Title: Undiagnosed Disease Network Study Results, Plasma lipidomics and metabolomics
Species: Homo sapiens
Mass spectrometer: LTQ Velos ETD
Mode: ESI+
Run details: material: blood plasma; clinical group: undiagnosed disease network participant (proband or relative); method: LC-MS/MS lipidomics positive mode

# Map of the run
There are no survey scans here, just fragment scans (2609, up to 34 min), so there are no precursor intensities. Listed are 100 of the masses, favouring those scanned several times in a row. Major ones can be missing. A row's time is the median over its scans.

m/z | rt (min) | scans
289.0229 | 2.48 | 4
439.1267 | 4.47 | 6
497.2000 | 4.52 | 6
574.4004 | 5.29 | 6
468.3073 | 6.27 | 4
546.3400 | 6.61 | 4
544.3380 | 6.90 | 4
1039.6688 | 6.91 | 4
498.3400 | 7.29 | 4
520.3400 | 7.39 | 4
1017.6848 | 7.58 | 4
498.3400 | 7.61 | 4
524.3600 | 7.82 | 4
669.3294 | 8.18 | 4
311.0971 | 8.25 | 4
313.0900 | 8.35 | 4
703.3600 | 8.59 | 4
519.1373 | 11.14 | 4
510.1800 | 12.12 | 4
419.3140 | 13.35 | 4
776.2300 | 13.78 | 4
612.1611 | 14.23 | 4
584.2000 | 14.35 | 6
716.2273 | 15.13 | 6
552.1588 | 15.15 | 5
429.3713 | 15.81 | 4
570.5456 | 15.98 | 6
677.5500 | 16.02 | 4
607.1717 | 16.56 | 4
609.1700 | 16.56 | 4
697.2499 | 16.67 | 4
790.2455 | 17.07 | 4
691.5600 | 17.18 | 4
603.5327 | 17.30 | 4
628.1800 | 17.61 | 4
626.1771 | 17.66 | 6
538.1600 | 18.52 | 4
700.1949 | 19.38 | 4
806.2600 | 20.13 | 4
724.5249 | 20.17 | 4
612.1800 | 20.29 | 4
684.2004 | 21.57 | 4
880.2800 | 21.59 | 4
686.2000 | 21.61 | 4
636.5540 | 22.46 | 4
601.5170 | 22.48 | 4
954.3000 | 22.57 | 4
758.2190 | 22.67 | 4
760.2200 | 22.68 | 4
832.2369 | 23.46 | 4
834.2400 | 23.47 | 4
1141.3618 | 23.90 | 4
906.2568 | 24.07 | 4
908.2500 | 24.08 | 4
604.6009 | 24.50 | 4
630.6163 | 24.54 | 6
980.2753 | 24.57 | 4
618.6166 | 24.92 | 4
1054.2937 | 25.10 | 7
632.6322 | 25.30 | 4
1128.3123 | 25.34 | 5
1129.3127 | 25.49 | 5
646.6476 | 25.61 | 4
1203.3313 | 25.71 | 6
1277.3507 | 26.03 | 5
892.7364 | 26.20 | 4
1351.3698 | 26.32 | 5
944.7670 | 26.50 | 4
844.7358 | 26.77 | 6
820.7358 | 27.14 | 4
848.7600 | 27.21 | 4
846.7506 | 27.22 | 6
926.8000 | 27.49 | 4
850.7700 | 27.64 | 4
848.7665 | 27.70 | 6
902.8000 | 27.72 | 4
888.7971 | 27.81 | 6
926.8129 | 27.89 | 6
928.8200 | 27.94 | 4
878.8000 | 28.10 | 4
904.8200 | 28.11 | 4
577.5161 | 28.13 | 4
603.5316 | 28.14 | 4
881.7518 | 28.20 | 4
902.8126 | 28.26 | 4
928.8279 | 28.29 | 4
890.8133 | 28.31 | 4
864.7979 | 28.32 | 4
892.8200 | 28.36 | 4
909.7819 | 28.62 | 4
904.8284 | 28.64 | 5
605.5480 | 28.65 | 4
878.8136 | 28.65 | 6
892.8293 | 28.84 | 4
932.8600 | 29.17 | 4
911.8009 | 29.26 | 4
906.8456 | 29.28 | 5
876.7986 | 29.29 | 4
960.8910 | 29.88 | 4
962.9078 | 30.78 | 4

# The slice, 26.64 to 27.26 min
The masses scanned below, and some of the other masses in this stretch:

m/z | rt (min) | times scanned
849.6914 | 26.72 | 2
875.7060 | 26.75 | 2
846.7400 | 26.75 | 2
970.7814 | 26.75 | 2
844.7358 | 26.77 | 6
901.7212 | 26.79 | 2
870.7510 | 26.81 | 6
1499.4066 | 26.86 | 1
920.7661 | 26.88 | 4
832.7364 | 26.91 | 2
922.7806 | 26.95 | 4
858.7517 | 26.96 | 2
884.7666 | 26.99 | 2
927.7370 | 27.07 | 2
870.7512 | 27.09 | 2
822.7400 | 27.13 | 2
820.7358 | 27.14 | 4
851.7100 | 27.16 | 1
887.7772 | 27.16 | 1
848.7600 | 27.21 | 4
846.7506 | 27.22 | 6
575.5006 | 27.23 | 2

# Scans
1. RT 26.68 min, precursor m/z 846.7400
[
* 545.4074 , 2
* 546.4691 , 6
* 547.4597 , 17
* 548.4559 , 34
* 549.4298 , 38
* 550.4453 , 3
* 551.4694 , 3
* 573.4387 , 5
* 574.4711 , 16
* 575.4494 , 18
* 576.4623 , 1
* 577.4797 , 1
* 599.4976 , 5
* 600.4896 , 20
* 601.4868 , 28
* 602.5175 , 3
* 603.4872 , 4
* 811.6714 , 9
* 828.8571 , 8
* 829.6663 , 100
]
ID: Ion formula probably C53H98NO6+. The selected precursor is its M+2 isotope peak.

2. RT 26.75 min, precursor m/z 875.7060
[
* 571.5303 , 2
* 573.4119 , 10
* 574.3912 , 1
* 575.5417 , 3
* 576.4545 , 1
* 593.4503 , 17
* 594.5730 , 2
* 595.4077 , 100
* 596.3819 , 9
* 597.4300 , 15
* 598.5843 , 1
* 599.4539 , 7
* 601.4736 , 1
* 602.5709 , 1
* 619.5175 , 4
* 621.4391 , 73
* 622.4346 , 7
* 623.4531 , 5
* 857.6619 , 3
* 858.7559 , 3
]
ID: Ion formula C55H96NaO6+; adduct and structure open. This scan alone may not settle the call. Some main peaks are unassigned, so the spectrum may be mixed.

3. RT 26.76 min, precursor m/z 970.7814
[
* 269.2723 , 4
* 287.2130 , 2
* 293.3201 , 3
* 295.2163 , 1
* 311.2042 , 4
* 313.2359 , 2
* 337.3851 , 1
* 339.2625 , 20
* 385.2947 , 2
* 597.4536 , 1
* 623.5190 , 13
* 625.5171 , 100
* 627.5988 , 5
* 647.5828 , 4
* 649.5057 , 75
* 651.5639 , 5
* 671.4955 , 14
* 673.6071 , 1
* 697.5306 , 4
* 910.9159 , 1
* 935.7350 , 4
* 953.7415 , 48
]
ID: Assigned product ions: 625.5171 C41H69O4+, 623.5190 C45H67O+. Ion formula C63H104NO6+; adduct and structure open.

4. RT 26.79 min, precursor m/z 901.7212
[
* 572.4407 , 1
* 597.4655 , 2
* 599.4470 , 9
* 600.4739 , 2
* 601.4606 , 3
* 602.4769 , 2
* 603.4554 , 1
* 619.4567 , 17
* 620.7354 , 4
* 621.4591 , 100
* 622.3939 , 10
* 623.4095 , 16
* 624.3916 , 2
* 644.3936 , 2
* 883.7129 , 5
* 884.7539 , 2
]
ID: Ion formula C57H98NaO6+; adduct and structure open. This scan alone may not settle the call. Some main peaks are unassigned, so the spectrum may be mixed.

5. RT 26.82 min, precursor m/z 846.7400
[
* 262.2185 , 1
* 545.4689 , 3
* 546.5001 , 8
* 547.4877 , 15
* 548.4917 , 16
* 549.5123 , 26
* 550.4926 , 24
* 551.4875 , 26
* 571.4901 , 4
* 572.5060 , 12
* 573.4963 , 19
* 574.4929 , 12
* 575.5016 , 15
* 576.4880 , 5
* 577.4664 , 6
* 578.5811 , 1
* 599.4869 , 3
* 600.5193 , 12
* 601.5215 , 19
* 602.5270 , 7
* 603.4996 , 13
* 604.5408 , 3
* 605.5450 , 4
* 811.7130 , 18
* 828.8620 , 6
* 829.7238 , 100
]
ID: Ion formula probably C53H98NO6+. The selected precursor is its M+2 isotope peak.

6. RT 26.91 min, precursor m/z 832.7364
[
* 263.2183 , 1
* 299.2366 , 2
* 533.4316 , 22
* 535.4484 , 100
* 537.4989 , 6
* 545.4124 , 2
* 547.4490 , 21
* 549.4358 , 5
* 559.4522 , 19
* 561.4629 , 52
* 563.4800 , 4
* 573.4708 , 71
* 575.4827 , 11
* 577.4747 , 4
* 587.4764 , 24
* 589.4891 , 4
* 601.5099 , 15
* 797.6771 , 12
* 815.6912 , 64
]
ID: Ion formula probably C52H98NO6+. This scan alone may not settle the call. Some main peaks are unassigned, so the spectrum may be mixed.

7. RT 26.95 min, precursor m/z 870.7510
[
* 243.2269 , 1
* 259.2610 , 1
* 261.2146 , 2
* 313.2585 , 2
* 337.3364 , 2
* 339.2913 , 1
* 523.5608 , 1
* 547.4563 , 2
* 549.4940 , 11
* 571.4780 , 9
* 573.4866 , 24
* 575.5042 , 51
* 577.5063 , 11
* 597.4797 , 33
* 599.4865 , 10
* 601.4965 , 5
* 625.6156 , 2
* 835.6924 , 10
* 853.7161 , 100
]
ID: Assigned ions: 575.5042 C37H67O4+, 573.4866 C37H65O4+. Ion formula C55H100NO6+; adduct and structure open.

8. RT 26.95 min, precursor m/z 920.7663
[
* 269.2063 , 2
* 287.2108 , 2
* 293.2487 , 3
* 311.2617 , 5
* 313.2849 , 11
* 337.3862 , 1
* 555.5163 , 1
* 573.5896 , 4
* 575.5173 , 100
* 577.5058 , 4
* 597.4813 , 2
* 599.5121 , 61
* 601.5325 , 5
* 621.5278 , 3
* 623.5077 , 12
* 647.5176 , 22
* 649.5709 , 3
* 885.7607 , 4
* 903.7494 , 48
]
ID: Fragments: 601.5325 C43H69O+, 575.5173 C41H67O+. Ion formula probably C59H102NO6+.

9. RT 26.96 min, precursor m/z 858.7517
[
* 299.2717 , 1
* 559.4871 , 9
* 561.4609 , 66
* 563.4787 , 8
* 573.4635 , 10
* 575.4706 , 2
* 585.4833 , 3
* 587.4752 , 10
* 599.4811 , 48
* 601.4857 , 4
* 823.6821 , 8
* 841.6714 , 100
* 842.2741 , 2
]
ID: Ion formula probably C54H100NO6+. This scan alone may not settle the call. Some main peaks are unassigned, so the spectrum may be mixed.

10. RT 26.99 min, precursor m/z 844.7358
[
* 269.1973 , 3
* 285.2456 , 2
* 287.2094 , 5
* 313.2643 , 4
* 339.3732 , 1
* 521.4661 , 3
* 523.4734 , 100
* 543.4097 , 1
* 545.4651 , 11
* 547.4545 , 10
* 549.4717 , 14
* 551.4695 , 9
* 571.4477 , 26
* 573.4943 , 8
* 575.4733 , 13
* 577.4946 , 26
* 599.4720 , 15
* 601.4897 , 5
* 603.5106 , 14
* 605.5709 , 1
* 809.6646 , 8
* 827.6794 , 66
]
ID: Ion formula probably C53H98NO6+. Some main peaks are unassigned, so the spectrum may be mixed.

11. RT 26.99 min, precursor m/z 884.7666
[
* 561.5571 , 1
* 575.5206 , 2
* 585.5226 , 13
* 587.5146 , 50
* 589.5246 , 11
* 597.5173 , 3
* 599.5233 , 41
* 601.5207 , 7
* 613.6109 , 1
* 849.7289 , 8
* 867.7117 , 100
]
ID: Peaks explained: 849.7289 C56H97O5+, 599.5233 C36H71O6+, 585.5226 C39H69O3+. Ion formula probably C56H102NO6+.

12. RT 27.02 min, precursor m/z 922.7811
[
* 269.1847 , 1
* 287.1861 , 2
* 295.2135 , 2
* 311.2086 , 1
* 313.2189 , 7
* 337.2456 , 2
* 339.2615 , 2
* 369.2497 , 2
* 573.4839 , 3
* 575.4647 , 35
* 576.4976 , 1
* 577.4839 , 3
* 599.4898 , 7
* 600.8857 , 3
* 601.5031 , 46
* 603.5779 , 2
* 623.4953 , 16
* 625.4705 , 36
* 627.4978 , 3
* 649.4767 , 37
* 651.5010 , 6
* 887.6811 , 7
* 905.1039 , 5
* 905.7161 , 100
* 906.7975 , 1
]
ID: Ion formula probably C59H104NO6+. Some main peaks are unassigned, so the spectrum may be mixed.

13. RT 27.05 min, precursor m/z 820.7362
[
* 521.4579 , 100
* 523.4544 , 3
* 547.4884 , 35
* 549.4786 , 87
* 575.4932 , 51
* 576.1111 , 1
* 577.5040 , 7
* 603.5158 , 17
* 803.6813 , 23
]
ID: Ion formula C51H98NO6+; adduct and structure open.

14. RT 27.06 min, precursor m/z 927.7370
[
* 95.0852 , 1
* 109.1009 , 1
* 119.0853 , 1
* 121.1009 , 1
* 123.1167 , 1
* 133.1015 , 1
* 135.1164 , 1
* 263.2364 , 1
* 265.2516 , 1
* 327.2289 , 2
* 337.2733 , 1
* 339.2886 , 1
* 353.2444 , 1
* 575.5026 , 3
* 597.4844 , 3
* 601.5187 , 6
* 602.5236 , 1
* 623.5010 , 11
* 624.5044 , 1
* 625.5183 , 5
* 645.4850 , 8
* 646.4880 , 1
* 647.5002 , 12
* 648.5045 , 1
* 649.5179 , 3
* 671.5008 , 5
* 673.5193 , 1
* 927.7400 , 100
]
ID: Peaks explained: 671.5008 C43H68NaO4+, 625.5183 C41H69O4+, 601.5187 C39H69O4+, 575.5026 C37H67O4+, 339.2886 C21H39O3+, 327.2289 C20H32NaO2+. Ion formula probably C59H100NaO6+.

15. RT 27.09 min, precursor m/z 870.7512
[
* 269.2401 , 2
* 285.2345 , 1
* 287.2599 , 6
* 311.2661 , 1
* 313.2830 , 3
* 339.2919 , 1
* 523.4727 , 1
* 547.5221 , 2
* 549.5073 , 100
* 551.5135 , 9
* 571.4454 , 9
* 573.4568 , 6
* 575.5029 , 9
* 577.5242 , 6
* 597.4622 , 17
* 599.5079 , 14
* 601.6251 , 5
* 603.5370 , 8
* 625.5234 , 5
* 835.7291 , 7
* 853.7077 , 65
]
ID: Fragment formulas: 601.6251 C42H81O+, 575.5029 C37H67O4+. Ion formula C55H100NO6+; adduct and structure open.

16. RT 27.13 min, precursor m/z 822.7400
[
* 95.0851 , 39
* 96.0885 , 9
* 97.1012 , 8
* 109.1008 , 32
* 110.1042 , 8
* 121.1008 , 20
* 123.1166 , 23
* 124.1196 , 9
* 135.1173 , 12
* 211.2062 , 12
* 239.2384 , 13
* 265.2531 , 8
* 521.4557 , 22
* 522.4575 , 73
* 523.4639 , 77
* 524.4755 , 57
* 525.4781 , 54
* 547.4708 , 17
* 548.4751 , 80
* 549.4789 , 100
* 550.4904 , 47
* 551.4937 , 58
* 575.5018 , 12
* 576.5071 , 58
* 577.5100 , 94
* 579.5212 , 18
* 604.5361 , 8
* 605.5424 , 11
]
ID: Ion formula probably C51H98NO6+. The selected precursor is its M+2 isotope peak.

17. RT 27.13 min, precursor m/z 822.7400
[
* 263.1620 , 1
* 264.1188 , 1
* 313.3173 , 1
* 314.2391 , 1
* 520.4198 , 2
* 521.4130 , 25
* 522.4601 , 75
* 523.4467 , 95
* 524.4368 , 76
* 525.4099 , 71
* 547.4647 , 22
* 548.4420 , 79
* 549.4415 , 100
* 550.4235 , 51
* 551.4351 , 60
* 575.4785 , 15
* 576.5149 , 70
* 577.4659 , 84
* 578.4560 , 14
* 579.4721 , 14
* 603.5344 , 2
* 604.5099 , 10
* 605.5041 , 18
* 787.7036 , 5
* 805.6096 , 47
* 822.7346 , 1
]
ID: Ion formula probably C51H98NO6+. The selected precursor is its M+2 isotope peak.

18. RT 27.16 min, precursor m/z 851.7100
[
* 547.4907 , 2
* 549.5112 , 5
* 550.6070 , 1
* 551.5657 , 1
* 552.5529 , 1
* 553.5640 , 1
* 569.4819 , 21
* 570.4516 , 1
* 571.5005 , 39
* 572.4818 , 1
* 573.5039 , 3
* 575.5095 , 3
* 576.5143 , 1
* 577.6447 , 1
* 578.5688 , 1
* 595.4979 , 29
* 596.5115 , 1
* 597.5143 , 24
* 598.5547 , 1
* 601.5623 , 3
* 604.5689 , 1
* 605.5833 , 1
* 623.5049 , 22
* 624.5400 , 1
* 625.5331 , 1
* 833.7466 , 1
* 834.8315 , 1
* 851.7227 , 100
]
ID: Ion formula probably C53H96NaO6+. This ion alone may not settle the call.

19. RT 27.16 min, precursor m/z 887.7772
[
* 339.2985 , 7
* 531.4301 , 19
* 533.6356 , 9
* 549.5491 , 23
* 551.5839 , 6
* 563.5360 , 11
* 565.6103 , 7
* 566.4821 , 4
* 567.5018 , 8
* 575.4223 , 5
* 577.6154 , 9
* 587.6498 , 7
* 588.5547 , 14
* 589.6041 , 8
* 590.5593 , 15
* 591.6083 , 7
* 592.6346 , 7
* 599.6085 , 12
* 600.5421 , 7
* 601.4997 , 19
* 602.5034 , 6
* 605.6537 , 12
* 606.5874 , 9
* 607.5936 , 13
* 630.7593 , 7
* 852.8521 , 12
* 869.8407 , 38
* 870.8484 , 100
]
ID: Ion formula probably C55H103N2O6+. This ion alone may not settle the call.

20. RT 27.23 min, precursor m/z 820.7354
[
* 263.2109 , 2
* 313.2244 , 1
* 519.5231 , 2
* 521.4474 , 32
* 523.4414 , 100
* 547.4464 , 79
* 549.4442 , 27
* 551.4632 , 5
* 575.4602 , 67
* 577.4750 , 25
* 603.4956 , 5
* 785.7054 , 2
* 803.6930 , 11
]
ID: Ion formula probably C51H98NO6+. This scan alone may not settle the call. Some main peaks are unassigned, so the spectrum may be mixed.

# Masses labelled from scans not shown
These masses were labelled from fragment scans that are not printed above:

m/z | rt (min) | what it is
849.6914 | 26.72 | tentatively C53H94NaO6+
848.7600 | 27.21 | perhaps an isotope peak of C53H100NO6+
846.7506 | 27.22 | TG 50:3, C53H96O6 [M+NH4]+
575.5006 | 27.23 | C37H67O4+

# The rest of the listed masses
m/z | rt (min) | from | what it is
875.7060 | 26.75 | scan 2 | probably C55H96NaO6+ (the spectrum may be mixed)
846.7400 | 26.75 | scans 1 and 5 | perhaps an isotope peak of C53H98NO6+
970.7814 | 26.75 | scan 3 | C63H104NO6+
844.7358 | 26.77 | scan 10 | tentatively C53H98NO6+ (the spectrum may be mixed)
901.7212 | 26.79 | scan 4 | probably C57H98NaO6+ (the spectrum may be mixed)
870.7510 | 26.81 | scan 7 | probably C55H100NO6+
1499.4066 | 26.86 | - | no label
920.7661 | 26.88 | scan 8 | tentatively C59H102NO6+
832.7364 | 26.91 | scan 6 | tentatively C52H98NO6+ (the spectrum may be mixed)
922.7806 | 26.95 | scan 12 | tentatively C59H104NO6+ (the spectrum may be mixed)
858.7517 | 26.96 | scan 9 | tentatively C54H100NO6+ (the spectrum may be mixed)
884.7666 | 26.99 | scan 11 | tentatively C56H102NO6+
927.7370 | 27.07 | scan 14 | tentatively C59H100NaO6+
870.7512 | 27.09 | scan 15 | probably C55H100NO6+
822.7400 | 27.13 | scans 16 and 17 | perhaps an isotope peak of C51H98NO6+
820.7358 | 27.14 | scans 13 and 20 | probably C51H98NO6+
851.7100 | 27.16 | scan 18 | tentatively C53H96NaO6+
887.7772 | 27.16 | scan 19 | tentatively C55H103N2O6+